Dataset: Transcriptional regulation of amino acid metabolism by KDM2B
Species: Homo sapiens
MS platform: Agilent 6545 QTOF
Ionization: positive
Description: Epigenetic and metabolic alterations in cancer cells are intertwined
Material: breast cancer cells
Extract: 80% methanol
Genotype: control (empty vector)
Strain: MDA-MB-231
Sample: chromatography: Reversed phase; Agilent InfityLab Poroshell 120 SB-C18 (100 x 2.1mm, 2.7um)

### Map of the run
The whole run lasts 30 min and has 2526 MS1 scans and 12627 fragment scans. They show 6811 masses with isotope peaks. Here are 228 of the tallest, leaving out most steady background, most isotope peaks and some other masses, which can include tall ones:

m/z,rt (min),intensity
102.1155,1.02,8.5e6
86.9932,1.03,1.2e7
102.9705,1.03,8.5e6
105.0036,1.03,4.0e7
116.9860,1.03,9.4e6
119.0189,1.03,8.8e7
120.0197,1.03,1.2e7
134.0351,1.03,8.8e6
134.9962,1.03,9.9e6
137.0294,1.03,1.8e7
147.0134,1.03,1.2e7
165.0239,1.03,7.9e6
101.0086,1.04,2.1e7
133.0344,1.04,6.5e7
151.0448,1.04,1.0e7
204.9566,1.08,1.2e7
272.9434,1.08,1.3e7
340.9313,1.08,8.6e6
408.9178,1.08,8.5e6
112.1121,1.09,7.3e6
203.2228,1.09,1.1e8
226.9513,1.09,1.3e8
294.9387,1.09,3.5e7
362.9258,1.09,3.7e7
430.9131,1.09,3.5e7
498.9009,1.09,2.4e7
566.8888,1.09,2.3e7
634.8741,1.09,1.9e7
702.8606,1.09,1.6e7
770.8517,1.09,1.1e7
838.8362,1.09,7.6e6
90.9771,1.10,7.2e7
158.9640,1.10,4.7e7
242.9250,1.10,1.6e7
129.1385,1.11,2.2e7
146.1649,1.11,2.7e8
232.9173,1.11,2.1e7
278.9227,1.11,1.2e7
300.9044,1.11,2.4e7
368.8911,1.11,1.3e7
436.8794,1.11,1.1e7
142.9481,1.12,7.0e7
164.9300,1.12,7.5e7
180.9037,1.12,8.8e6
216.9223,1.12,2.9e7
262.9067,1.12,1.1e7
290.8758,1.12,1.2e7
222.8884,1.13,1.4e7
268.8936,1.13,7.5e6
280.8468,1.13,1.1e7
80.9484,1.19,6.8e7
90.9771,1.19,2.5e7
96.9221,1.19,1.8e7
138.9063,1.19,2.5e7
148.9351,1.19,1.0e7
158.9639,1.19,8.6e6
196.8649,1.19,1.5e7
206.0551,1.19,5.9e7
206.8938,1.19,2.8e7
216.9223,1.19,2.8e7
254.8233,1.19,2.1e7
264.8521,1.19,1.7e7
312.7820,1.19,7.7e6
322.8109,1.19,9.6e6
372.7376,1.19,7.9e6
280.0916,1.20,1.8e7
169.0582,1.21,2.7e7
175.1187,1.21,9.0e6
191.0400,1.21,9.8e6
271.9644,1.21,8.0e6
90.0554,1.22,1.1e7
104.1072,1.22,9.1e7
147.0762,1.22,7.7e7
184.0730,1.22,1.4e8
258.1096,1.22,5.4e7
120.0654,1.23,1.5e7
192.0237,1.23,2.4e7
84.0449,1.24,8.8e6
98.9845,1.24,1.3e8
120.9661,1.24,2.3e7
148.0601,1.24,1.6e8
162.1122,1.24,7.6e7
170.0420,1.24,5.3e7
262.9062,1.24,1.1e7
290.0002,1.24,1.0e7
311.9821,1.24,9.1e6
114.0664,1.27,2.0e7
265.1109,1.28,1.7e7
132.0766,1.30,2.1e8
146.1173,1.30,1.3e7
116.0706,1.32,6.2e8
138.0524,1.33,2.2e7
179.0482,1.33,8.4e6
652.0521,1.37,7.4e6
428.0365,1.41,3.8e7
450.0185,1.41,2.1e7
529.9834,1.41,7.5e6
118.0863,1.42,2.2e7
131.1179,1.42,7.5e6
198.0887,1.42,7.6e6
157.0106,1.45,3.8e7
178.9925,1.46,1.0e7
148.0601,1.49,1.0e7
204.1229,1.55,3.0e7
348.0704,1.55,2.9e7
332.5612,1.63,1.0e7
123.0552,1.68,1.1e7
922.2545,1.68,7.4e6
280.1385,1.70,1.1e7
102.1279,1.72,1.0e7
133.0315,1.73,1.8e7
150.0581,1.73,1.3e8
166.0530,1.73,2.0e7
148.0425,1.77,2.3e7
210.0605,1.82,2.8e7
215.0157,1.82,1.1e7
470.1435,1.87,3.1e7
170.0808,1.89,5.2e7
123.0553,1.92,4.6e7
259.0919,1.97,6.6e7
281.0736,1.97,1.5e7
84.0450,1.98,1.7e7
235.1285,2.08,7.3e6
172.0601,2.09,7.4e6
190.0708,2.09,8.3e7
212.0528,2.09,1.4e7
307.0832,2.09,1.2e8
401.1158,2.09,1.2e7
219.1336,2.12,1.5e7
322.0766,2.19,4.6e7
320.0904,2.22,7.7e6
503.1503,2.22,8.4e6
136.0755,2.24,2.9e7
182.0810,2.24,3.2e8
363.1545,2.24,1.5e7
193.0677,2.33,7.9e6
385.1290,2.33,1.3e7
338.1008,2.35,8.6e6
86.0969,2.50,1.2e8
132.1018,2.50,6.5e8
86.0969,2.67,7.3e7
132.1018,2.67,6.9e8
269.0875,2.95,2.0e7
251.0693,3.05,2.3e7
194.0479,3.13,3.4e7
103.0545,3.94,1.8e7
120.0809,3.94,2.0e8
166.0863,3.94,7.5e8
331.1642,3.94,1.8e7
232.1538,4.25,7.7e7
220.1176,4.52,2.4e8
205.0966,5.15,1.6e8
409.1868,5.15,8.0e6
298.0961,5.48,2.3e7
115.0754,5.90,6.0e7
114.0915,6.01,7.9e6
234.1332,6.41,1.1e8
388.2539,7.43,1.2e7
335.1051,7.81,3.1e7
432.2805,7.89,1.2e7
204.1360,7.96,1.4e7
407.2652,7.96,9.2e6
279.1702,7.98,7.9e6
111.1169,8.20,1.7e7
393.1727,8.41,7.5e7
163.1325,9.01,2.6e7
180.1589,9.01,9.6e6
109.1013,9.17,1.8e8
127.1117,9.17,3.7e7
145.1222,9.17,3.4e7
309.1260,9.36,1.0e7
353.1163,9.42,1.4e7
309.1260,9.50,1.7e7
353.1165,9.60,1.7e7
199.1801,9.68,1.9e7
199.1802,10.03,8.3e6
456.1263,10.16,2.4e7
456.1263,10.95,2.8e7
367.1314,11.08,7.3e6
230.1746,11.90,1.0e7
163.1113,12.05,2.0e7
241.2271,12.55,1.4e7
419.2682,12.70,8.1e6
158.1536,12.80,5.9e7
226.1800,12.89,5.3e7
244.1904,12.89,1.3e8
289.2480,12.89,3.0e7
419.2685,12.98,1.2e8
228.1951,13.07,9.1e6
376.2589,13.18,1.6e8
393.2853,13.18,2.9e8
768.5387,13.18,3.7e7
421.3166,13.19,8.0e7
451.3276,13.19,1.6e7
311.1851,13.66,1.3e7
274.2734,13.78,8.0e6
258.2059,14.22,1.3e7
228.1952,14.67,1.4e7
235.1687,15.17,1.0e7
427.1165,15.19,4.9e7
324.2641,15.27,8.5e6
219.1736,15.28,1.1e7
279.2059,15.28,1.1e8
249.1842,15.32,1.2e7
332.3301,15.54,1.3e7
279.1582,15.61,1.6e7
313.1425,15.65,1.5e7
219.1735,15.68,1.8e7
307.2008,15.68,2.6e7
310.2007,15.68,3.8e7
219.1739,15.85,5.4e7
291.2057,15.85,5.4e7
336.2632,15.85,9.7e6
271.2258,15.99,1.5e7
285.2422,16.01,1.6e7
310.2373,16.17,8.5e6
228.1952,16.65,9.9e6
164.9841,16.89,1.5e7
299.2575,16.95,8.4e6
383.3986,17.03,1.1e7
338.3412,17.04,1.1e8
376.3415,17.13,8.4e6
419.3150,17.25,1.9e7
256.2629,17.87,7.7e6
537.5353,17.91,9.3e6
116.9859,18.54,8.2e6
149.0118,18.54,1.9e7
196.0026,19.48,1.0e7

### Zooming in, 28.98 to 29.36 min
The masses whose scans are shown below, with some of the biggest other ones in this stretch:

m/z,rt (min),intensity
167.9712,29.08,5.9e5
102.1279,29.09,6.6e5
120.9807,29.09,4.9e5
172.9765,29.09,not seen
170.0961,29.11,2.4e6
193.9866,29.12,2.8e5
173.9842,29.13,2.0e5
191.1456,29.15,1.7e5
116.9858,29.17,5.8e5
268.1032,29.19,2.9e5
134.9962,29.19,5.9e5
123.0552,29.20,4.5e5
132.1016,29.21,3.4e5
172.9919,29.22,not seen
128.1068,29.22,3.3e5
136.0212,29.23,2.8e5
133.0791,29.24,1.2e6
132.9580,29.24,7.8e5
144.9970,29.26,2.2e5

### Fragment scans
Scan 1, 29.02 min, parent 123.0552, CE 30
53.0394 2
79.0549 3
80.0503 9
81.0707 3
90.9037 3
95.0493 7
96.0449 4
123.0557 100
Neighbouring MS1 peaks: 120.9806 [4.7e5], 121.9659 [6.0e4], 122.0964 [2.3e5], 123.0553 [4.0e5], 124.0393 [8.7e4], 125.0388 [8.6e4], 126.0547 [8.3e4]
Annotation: [M+H]+ of C6H6N2O; best candidate, uncertain: Nicotinamide, NC(=O)c1cccnc1. Likely class: Pyridines and derivatives.
Peaks:
  m/z 53.0394 C4H5+ loss of C2H2N2O
  m/z 80.0503 C5H6N+ loss of HNCO
  m/z 96.0449 C5H6NO+ loss of HCN
  m/z 123.0557 precursor
Structure candidates for C6H6N2O [M+H]+, most likely first:
  Nicotinamide, NC(=O)c1cccnc1 0.56
  Isonicotinamide, NC(=O)c1ccncc1 0.05
  none of these 0.39

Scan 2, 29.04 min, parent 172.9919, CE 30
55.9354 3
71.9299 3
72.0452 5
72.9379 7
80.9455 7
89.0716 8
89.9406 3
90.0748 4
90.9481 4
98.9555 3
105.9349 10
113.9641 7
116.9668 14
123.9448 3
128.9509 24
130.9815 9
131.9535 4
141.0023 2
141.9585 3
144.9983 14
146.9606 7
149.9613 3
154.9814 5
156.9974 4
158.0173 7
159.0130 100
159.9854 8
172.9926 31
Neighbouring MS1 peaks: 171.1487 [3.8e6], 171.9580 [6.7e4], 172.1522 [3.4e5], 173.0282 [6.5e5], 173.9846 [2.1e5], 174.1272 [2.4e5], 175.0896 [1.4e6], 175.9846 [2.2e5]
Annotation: Reads as inorganic or metal-containing ion.

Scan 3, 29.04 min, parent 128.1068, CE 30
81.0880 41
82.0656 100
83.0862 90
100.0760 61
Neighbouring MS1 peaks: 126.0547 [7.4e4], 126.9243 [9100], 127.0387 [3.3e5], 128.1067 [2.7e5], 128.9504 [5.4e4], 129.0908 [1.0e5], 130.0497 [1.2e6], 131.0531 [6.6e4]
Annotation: Ion C7H14NO+, likely [M+H]+ of C7H13NO; structure open.
Peaks:
  m/z 82.0656 C5H8N+ loss of C2H6O
  m/z 83.0862 C6H11+ loss of CH3NO
  m/z 100.0760 C5H10NO+ loss of C2H4

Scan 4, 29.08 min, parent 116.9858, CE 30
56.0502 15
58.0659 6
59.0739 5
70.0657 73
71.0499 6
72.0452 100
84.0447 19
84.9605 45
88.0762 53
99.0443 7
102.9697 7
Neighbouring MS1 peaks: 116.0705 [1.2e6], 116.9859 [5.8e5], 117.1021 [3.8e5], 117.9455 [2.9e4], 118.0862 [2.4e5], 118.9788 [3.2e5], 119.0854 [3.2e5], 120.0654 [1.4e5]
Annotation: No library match. Formula: undetermined. Mass differences fit CH4O to 84.9605.

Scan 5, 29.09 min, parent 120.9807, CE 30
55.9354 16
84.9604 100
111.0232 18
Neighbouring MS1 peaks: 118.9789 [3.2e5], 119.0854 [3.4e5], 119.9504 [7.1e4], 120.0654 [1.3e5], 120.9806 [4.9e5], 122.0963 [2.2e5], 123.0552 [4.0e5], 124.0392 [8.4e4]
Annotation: Reads as inorganic or metal-containing ion. This scan alone may not settle the call.

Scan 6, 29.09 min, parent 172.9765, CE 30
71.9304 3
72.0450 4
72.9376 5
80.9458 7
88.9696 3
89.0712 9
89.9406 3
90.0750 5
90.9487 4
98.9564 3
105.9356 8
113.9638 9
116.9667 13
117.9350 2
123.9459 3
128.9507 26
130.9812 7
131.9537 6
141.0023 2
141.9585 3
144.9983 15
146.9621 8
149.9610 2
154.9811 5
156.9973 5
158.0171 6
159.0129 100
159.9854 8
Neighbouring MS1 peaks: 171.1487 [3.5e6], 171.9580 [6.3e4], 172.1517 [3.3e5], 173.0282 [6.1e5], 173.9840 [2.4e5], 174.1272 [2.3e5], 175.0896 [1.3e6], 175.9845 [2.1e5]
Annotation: Reads as inorganic or metal-containing ion.

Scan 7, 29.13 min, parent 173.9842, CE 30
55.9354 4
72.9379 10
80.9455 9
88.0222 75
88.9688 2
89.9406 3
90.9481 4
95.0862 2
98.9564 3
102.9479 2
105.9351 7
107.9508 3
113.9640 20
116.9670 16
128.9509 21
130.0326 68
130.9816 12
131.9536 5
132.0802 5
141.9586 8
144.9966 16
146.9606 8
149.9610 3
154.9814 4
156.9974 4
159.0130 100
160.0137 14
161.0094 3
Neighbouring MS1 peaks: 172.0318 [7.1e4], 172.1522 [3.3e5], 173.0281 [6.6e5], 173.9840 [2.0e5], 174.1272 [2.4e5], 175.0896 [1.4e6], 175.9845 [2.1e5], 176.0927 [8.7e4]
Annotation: Reads as inorganic or metal-containing ion. The spectrum may be mixed.

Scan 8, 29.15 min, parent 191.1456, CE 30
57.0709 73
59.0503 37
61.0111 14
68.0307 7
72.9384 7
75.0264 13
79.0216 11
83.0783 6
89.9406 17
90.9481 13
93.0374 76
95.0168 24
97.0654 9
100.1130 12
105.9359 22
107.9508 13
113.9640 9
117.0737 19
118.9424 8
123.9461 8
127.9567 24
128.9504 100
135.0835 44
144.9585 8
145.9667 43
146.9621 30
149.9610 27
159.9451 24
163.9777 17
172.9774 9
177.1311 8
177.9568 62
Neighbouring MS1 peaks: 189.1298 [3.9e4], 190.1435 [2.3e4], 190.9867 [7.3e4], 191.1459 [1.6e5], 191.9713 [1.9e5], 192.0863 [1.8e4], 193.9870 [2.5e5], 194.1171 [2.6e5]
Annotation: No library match. Formula: undetermined. Mass differences fit C4H8 to 135.0835.

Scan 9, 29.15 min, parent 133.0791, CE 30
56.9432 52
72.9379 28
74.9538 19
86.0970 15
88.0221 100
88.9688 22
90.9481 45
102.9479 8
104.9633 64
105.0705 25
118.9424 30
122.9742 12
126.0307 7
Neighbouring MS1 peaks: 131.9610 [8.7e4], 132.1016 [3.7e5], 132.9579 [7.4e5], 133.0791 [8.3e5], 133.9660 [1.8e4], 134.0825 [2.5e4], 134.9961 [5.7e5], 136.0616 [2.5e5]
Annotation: Best ion formula, uncertain: C5H13N2S+. Much of the strong signal is not assigned to this ion.

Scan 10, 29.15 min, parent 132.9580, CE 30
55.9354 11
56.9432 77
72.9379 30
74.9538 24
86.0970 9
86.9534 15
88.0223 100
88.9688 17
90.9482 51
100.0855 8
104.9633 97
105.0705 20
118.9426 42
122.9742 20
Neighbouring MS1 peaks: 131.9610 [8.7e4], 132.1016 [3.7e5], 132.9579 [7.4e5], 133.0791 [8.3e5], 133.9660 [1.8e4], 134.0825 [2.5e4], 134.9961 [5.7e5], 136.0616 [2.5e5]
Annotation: Reads as inorganic or metal-containing ion. The spectrum may be mixed.

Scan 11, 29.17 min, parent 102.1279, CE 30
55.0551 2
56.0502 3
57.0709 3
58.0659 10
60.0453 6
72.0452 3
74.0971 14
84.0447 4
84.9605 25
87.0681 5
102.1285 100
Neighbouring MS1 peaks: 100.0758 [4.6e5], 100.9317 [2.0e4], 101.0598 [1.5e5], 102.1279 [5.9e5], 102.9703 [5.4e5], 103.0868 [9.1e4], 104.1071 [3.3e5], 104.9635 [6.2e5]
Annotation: Best ion formula, uncertain: C6H16N+.

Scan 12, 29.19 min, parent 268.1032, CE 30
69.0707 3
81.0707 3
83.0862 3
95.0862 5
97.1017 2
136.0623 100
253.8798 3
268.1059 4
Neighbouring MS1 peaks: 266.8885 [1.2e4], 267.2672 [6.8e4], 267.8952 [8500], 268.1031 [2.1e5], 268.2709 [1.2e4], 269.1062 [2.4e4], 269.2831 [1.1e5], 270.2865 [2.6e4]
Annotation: [M+H]+ of C10H13N5O4; best candidate, uncertain: Adenosine, Nc1ncnc2c1ncn2C1OC(CO)C(O)C1O. Likely class: Purine nucleosides.
Peaks:
  m/z 95.0862 C7H11+ loss of C3H3N5O4
  m/z 136.0623 C5H6N5+ loss of C5H8O4
  m/z 268.1059 precursor
Structure candidates for C10H13N5O4 [M+H]+, most likely first:
  Adenosine, Nc1ncnc2c1ncn2C1OC(CO)C(O)C1O 0.54
  none of these 0.46

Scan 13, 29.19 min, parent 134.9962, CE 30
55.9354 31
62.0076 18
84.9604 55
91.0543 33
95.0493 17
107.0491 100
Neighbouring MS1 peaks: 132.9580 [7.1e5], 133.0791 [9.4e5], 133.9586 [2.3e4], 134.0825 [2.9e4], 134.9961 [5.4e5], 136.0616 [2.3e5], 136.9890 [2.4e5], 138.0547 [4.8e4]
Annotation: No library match. Formula: undetermined.

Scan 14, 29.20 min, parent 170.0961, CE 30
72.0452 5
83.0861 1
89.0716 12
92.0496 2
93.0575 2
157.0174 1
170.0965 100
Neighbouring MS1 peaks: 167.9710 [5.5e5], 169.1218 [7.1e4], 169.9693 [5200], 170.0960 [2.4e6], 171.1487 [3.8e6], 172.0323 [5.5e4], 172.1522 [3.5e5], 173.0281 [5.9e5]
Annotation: The ion is C12H12N+.

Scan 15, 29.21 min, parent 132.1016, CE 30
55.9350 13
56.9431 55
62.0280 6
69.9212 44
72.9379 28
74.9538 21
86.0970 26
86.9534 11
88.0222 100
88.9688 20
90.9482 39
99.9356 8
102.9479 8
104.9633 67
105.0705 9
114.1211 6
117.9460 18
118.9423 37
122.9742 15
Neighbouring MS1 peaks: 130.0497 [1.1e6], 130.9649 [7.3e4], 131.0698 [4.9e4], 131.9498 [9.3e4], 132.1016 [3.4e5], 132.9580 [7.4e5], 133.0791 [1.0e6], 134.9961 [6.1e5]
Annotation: The ion is C6H14NO2+. Much of the strong signal is not assigned to this ion.

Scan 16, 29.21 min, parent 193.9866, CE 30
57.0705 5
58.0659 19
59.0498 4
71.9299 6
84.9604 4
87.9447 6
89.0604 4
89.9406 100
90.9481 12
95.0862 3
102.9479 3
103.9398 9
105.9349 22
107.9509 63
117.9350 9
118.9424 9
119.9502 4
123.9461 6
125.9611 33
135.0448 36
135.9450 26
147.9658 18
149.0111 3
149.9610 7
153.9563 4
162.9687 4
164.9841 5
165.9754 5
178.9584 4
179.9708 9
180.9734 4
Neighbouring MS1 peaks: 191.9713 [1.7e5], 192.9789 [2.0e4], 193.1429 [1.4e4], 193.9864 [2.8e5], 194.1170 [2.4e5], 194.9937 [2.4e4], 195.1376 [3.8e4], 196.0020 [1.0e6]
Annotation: Reads as inorganic or metal-containing ion.

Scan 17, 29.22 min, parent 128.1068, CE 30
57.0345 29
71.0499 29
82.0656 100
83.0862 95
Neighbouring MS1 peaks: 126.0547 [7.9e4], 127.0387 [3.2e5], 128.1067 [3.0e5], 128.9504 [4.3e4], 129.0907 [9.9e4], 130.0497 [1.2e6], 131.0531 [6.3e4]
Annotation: Ion C7H14NO+, likely [M+H]+ of C7H13NO; structure open.
Peaks:
  m/z 57.0345 C3H5O+ loss of C4H9N
  m/z 71.0499 C4H7O+ loss of C3H7N
  m/z 82.0656 C5H8N+ loss of C2H6O
  m/z 83.0862 C6H11+ loss of CH3NO

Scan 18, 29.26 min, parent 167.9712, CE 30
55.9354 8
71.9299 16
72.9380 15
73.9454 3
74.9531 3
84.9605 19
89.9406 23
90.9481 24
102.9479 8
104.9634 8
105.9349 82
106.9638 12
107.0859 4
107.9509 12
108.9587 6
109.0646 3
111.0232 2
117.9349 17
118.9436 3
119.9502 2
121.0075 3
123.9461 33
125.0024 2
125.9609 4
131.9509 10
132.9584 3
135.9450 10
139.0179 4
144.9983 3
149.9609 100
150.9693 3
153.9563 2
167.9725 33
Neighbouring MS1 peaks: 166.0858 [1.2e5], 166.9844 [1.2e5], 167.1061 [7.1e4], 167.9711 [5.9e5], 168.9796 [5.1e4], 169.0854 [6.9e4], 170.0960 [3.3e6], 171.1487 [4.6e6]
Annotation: Reads as inorganic or metal-containing ion.

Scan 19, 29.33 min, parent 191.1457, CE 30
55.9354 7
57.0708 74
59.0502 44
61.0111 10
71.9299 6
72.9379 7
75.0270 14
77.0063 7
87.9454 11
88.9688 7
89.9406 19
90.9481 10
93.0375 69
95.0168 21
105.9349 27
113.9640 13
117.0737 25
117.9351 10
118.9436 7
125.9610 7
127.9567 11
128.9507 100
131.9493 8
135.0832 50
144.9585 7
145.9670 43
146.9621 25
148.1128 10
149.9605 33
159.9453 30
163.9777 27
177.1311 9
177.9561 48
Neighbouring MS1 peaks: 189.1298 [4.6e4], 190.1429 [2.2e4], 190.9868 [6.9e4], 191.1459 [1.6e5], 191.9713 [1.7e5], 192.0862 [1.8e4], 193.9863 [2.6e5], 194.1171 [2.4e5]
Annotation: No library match. Formula: undetermined. Mass differences fit C4H8 to 135.0832.

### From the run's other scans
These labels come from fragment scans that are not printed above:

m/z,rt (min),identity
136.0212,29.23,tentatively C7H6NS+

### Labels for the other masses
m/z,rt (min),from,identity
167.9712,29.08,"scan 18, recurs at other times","probably an inorganic or metal-containing ion (perhaps background, or a peak's tail)"
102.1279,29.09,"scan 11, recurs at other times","tentatively C6H16N+ (perhaps background, or a peak's tail)"
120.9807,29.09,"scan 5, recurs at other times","probably an inorganic or metal-containing ion (perhaps background, or a peak's tail)"
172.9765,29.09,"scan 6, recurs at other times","probably an inorganic or metal-containing ion (not in the survey scan, so doubtful) (perhaps background, or a peak's tail)"
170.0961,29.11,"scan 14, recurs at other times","probably C12H12N+ (perhaps background, or a peak's tail)"
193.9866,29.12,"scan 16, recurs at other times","probably an inorganic or metal-containing ion (perhaps background, or a peak's tail)"
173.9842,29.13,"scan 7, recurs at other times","probably an inorganic or metal-containing ion (perhaps background, or a peak's tail)"
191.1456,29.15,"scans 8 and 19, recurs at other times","unknown (perhaps background, or a peak's tail)"
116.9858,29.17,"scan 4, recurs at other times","unknown (perhaps background, or a peak's tail)"
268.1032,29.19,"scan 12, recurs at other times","tentatively Adenosine, C10H13N5O4 [M+H]+ (perhaps background, or a peak's tail)"
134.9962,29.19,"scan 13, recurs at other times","unknown (perhaps background, or a peak's tail)"
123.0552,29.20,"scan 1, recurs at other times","tentatively Nicotinamide, C6H6N2O [M+H]+ (perhaps background, or a peak's tail)"
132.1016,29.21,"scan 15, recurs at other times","probably C6H14NO2+ (the spectrum may be mixed) (perhaps background, or a peak's tail)"
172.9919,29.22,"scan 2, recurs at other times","probably an inorganic or metal-containing ion (not in the survey scan, so doubtful) (perhaps background, or a peak's tail)"
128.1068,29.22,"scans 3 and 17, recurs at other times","probably C7H13NO [M+H]+ (perhaps background, or a peak's tail)"
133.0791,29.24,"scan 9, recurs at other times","tentatively C5H13N2S+ (the spectrum may be mixed) (perhaps background, or a peak's tail)"
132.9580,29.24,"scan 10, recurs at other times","probably an inorganic or metal-containing ion (perhaps background, or a peak's tail)"
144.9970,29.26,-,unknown